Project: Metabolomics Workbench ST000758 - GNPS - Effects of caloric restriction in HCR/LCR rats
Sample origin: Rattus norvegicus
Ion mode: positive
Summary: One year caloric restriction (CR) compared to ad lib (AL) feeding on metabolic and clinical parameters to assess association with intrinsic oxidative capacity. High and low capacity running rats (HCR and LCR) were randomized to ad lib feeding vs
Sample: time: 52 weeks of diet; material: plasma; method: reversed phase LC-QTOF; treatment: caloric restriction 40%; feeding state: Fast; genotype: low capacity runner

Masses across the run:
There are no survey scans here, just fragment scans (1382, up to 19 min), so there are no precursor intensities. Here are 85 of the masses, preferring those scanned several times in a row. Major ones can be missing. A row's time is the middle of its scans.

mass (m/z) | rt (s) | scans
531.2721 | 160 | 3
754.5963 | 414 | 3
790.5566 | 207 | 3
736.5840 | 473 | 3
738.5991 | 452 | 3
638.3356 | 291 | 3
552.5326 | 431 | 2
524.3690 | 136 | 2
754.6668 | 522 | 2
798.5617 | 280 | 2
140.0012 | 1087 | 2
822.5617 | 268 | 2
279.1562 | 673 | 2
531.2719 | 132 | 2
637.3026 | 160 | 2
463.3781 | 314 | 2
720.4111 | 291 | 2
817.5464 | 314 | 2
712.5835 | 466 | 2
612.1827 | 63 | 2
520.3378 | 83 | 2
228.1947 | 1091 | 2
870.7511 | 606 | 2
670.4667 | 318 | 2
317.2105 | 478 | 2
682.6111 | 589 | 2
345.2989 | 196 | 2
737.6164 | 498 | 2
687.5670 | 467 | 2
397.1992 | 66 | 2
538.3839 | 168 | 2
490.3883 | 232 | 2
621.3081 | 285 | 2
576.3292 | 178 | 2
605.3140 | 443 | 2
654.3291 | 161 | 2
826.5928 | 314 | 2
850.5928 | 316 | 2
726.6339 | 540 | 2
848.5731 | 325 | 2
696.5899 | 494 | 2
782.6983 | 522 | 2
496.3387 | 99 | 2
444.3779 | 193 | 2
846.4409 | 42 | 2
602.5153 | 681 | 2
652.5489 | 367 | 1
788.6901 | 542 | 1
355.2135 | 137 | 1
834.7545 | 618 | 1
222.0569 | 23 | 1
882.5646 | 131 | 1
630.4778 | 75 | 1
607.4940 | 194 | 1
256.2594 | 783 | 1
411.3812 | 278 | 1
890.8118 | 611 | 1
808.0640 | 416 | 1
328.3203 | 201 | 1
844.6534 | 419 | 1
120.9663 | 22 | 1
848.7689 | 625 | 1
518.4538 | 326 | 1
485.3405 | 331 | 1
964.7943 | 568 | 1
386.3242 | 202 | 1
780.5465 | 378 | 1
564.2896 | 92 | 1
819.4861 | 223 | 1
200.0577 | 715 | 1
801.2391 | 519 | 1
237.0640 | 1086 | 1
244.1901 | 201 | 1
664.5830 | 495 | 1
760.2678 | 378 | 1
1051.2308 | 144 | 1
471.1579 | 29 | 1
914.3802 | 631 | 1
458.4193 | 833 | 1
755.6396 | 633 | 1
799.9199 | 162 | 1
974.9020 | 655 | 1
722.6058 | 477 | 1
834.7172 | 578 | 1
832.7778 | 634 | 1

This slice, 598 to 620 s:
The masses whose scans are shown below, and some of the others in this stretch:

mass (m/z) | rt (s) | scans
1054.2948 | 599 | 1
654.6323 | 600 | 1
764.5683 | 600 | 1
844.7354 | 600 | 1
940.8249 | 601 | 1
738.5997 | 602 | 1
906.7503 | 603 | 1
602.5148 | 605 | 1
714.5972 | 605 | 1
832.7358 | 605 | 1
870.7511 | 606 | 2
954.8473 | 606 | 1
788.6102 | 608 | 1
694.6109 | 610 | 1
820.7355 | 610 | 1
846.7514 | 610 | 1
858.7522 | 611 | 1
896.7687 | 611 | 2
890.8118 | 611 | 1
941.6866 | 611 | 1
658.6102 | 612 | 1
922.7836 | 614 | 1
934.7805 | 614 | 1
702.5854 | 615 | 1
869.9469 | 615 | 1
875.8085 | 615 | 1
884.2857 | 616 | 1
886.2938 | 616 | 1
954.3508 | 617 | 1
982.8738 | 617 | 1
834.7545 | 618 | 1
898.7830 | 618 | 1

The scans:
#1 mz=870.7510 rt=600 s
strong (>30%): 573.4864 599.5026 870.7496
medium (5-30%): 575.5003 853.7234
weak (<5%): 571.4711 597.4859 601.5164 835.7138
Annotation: Level 3: TG 52:5 | C55H96O6 | [M+NH4]+. Only the total of carbons and double bonds is known.
Peak formulas, by exact mass: 571.4711 C37H63O4+ | 573.4864 C37H65O4+ | 575.5003 C37H67O4+ | 597.4859 C39H65O4+ | 599.5026 C39H67O4+ | 853.7234 C55H97O6+ | 870.7496 precursor

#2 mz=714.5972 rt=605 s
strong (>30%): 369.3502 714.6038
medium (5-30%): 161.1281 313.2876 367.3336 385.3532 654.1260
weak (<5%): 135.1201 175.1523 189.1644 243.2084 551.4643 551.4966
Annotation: Formula candidates: C40H80N3O7+ 0.10.

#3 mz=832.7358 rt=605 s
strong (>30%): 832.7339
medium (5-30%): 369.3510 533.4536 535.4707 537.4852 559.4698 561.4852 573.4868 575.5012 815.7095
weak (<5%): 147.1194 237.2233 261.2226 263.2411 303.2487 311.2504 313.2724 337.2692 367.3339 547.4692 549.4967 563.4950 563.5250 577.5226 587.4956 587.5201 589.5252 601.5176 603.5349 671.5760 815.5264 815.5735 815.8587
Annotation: [M+NH4]+ of TG 49:3, C52H94O6 (rule-based lipid annotation). Only the total of carbons and double bonds is known.
Peak formulas, by exact mass: 313.2724 C19H37O3+ | 369.3510 C27H45+ | 533.4536 C34H61O4+ | 535.4707 C34H63O4+ | 537.4852 C34H65O4+ | 547.4692 C35H63O4+ | 559.4698 C36H63O4+ | 561.4852 C36H65O4+ | 573.4868 C37H65O4+ | 575.5012 C37H67O4+ | 577.5226 C37H69O4+ | 601.5176 C39H69O4+ | 603.5349 C39H71O4+ | 815.7095 C52H95O6+ | 832.7339 precursor

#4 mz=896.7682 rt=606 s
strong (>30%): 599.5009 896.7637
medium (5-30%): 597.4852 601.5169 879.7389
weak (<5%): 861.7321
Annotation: Lipid: TG 54:6 (C57H98O6, [M+NH4]+). Only the total of carbons and double bonds is known.
Peak formulas, by exact mass: 597.4852 C39H65O4+ | 599.5009 C39H67O4+ | 601.5169 C39H69O4+ | 879.7389 C57H99O6+ | 896.7637 precursor

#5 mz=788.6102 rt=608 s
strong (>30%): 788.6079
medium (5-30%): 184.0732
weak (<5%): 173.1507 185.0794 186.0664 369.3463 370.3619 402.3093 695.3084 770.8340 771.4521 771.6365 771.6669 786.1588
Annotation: Level 3: PC 36:1 | C44H86NO8P | [M+H]+.
Peak formulas, by exact mass: 184.0732 C5H15NO4P+

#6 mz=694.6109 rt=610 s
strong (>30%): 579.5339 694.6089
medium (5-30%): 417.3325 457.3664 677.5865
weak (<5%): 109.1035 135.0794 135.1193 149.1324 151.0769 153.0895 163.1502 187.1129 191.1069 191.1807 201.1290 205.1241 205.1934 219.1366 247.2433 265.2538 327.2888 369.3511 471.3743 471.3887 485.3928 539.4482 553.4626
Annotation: Formula candidates: C41H80N3O5+ 0.18. Losses from the precursor: NH3 to 677.5865.

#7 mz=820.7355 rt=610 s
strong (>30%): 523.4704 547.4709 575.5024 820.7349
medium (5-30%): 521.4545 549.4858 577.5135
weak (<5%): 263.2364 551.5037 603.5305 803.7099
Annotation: Level 3: TG 48:2 | C51H94O6 | [M+NH4]+.
Peak formulas, by exact mass: 521.4545 C33H61O4+ | 523.4704 C33H63O4+ | 547.4709 C35H63O4+ | 549.4858 C35H65O4+ | 551.5037 C35H67O4+ | 575.5024 C37H67O4+ | 820.7349 precursor

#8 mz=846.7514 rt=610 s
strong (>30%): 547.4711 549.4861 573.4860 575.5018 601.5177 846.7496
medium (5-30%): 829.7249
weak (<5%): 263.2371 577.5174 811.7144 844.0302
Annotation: Lipid: TG 50:3 (C53H96O6, [M+NH4]+). Sum composition; the individual chains are not resolved.
Peak formulas, by exact mass: 263.2371 C18H31O+ | 547.4711 C35H63O4+ | 549.4861 C35H65O4+ | 573.4860 C37H65O4+ | 575.5018 C37H67O4+ | 577.5174 C37H69O4+ | 601.5177 C39H69O4+ | 829.7249 C53H97O6+ | 846.7496 precursor

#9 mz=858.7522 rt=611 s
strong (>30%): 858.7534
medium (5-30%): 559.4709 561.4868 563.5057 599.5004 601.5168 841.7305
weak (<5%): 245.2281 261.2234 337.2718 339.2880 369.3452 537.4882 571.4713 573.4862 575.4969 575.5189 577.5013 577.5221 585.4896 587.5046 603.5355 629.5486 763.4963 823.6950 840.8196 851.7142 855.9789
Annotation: triacylglycerol; TG 51:4; C54H96O6; [M+NH4]+. Sum composition; the individual chains are not resolved.
Peak formulas, by exact mass: 337.2718 C21H37O3+ | 339.2880 C21H39O3+ | 537.4882 C34H65O4+ | 559.4709 C36H63O4+ | 561.4868 C36H65O4+ | 563.5057 C36H67O4+ | 573.4862 C37H65O4+ | 585.4896 C38H65O4+ | 587.5046 C38H67O4+ | 599.5004 C39H67O4+ | 601.5168 C39H69O4+ | 603.5355 C39H71O4+ | 629.5486 C41H73O4+ | 841.7305 C54H97O6+ | 858.7534 precursor

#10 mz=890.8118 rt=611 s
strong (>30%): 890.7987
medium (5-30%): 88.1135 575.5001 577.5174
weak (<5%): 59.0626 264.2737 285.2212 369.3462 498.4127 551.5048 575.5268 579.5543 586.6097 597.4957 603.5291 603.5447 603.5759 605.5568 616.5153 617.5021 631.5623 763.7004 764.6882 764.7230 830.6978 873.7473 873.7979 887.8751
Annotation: Composition C56H108NO6+; not identified further. Likely class: Glycerolipids.
Peak formulas, by exact mass: 498.4127 C29H56NO5+ | 551.5048 C35H67O4+ | 575.5001 C37H67O4+ | 577.5174 C37H69O4+ | 603.5759 C40H75O3+ | 631.5623 C41H75O4+ | 873.7979 C56H105O6+

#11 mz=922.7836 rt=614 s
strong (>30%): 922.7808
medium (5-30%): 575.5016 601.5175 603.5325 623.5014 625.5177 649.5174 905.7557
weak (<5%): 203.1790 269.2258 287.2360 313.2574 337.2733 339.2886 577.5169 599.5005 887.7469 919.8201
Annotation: Lipid: TG 56:7 (C59H100O6, [M+NH4]+).
Peak formulas, by exact mass: 287.2360 C20H31O+ | 337.2733 C21H37O3+ | 339.2886 C21H39O3+ | 575.5016 C37H67O4+ | 577.5169 C37H69O4+ | 599.5005 C39H67O4+ | 601.5175 C39H69O4+ | 603.5325 C39H71O4+ | 623.5014 C41H67O4+ | 625.5177 C41H69O4+ | 649.5174 C43H69O4+ | 887.7469 C59H99O5+ | 905.7557 C59H101O6+ | 922.7808 precursor

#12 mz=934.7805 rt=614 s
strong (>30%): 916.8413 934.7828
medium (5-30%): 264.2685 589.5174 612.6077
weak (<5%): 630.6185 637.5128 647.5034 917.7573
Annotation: Tentative composition C60H102NO6+. What was isolated is the M+2 isotope of that ion.

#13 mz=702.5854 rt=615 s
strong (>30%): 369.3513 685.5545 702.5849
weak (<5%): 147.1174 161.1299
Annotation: A weak lead: CE 20:6;O, C47H72O3, [M+NH4]+.
Peak formulas, by exact mass: 369.3513 C27H45+ | 685.5545 C47H73O3+ | 702.5849 precursor

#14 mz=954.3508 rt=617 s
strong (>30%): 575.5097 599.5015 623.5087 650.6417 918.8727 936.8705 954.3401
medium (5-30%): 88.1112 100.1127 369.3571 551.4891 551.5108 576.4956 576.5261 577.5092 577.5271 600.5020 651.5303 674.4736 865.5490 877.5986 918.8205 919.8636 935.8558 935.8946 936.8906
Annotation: Small ions: 100.1127 C6H14N+, 88.1112 C5H14N+.

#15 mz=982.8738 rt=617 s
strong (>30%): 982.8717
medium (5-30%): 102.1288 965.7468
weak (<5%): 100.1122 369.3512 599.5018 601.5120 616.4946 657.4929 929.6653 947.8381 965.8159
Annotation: Losses from the precursor: H2O + NH3 to 947.8381. Small ions: 102.1288 C6H16N+.

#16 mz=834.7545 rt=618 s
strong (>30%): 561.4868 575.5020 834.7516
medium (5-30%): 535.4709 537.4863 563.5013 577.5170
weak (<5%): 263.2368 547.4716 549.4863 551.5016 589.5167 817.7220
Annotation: triacylglycerol; TG 49:2; C52H96O6; [M+NH4]+.
Peak formulas, by exact mass: 535.4709 C34H63O4+ | 537.4863 C34H65O4+ | 547.4716 C35H63O4+ | 549.4863 C35H65O4+ | 561.4868 C36H65O4+ | 563.5013 C36H67O4+ | 575.5020 C37H67O4+ | 577.5170 C37H69O4+ | 589.5167 C38H69O4+ | 834.7516 precursor

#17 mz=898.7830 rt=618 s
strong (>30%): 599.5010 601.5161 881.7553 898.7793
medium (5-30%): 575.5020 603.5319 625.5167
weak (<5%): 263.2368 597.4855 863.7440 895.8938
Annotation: Level 3: TG 54:5 | C57H100O6 | [M+NH4]+.
Peak formulas, by exact mass: 575.5020 C37H67O4+ | 599.5010 C39H67O4+ | 601.5161 C39H69O4+ | 603.5319 C39H71O4+ | 625.5167 C41H69O4+ | 863.7440 C57H99O5+ | 881.7553 C57H101O6+ | 898.7793 precursor

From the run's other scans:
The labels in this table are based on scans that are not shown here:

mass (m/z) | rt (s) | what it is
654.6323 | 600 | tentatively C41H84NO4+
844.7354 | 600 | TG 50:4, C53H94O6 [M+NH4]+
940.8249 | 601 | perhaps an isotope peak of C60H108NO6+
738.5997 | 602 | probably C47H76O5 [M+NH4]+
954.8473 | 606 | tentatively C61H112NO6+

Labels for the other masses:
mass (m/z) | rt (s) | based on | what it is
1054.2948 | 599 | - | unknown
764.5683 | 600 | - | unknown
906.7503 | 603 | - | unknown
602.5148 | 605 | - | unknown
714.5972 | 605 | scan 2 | unknown
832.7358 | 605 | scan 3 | TG 49:3, C52H94O6 [M+NH4]+
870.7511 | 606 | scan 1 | TG 52:5, C55H96O6 [M+NH4]+
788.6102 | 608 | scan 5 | PC 36:1, C44H86NO8P [M+H]+
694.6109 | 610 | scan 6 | unknown
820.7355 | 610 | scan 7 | TG 48:2, C51H94O6 [M+NH4]+
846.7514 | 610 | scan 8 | TG 50:3, C53H96O6 [M+NH4]+
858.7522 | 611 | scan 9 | TG 51:4, C54H96O6 [M+NH4]+
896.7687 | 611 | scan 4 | TG 54:6, C57H98O6 [M+NH4]+
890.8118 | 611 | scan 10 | C56H108NO6+
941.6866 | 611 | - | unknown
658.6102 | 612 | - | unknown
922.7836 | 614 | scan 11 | TG 56:7, C59H100O6 [M+NH4]+
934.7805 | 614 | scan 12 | perhaps an isotope peak of C60H102NO6+
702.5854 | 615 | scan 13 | tentatively CE 20:6;O, C47H72O3 [M+NH4]+
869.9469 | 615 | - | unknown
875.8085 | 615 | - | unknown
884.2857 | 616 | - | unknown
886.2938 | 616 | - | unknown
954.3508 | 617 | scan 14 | unknown
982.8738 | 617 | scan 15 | unknown
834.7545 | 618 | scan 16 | TG 49:2, C52H96O6 [M+NH4]+
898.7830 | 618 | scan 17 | TG 54:5, C57H100O6 [M+NH4]+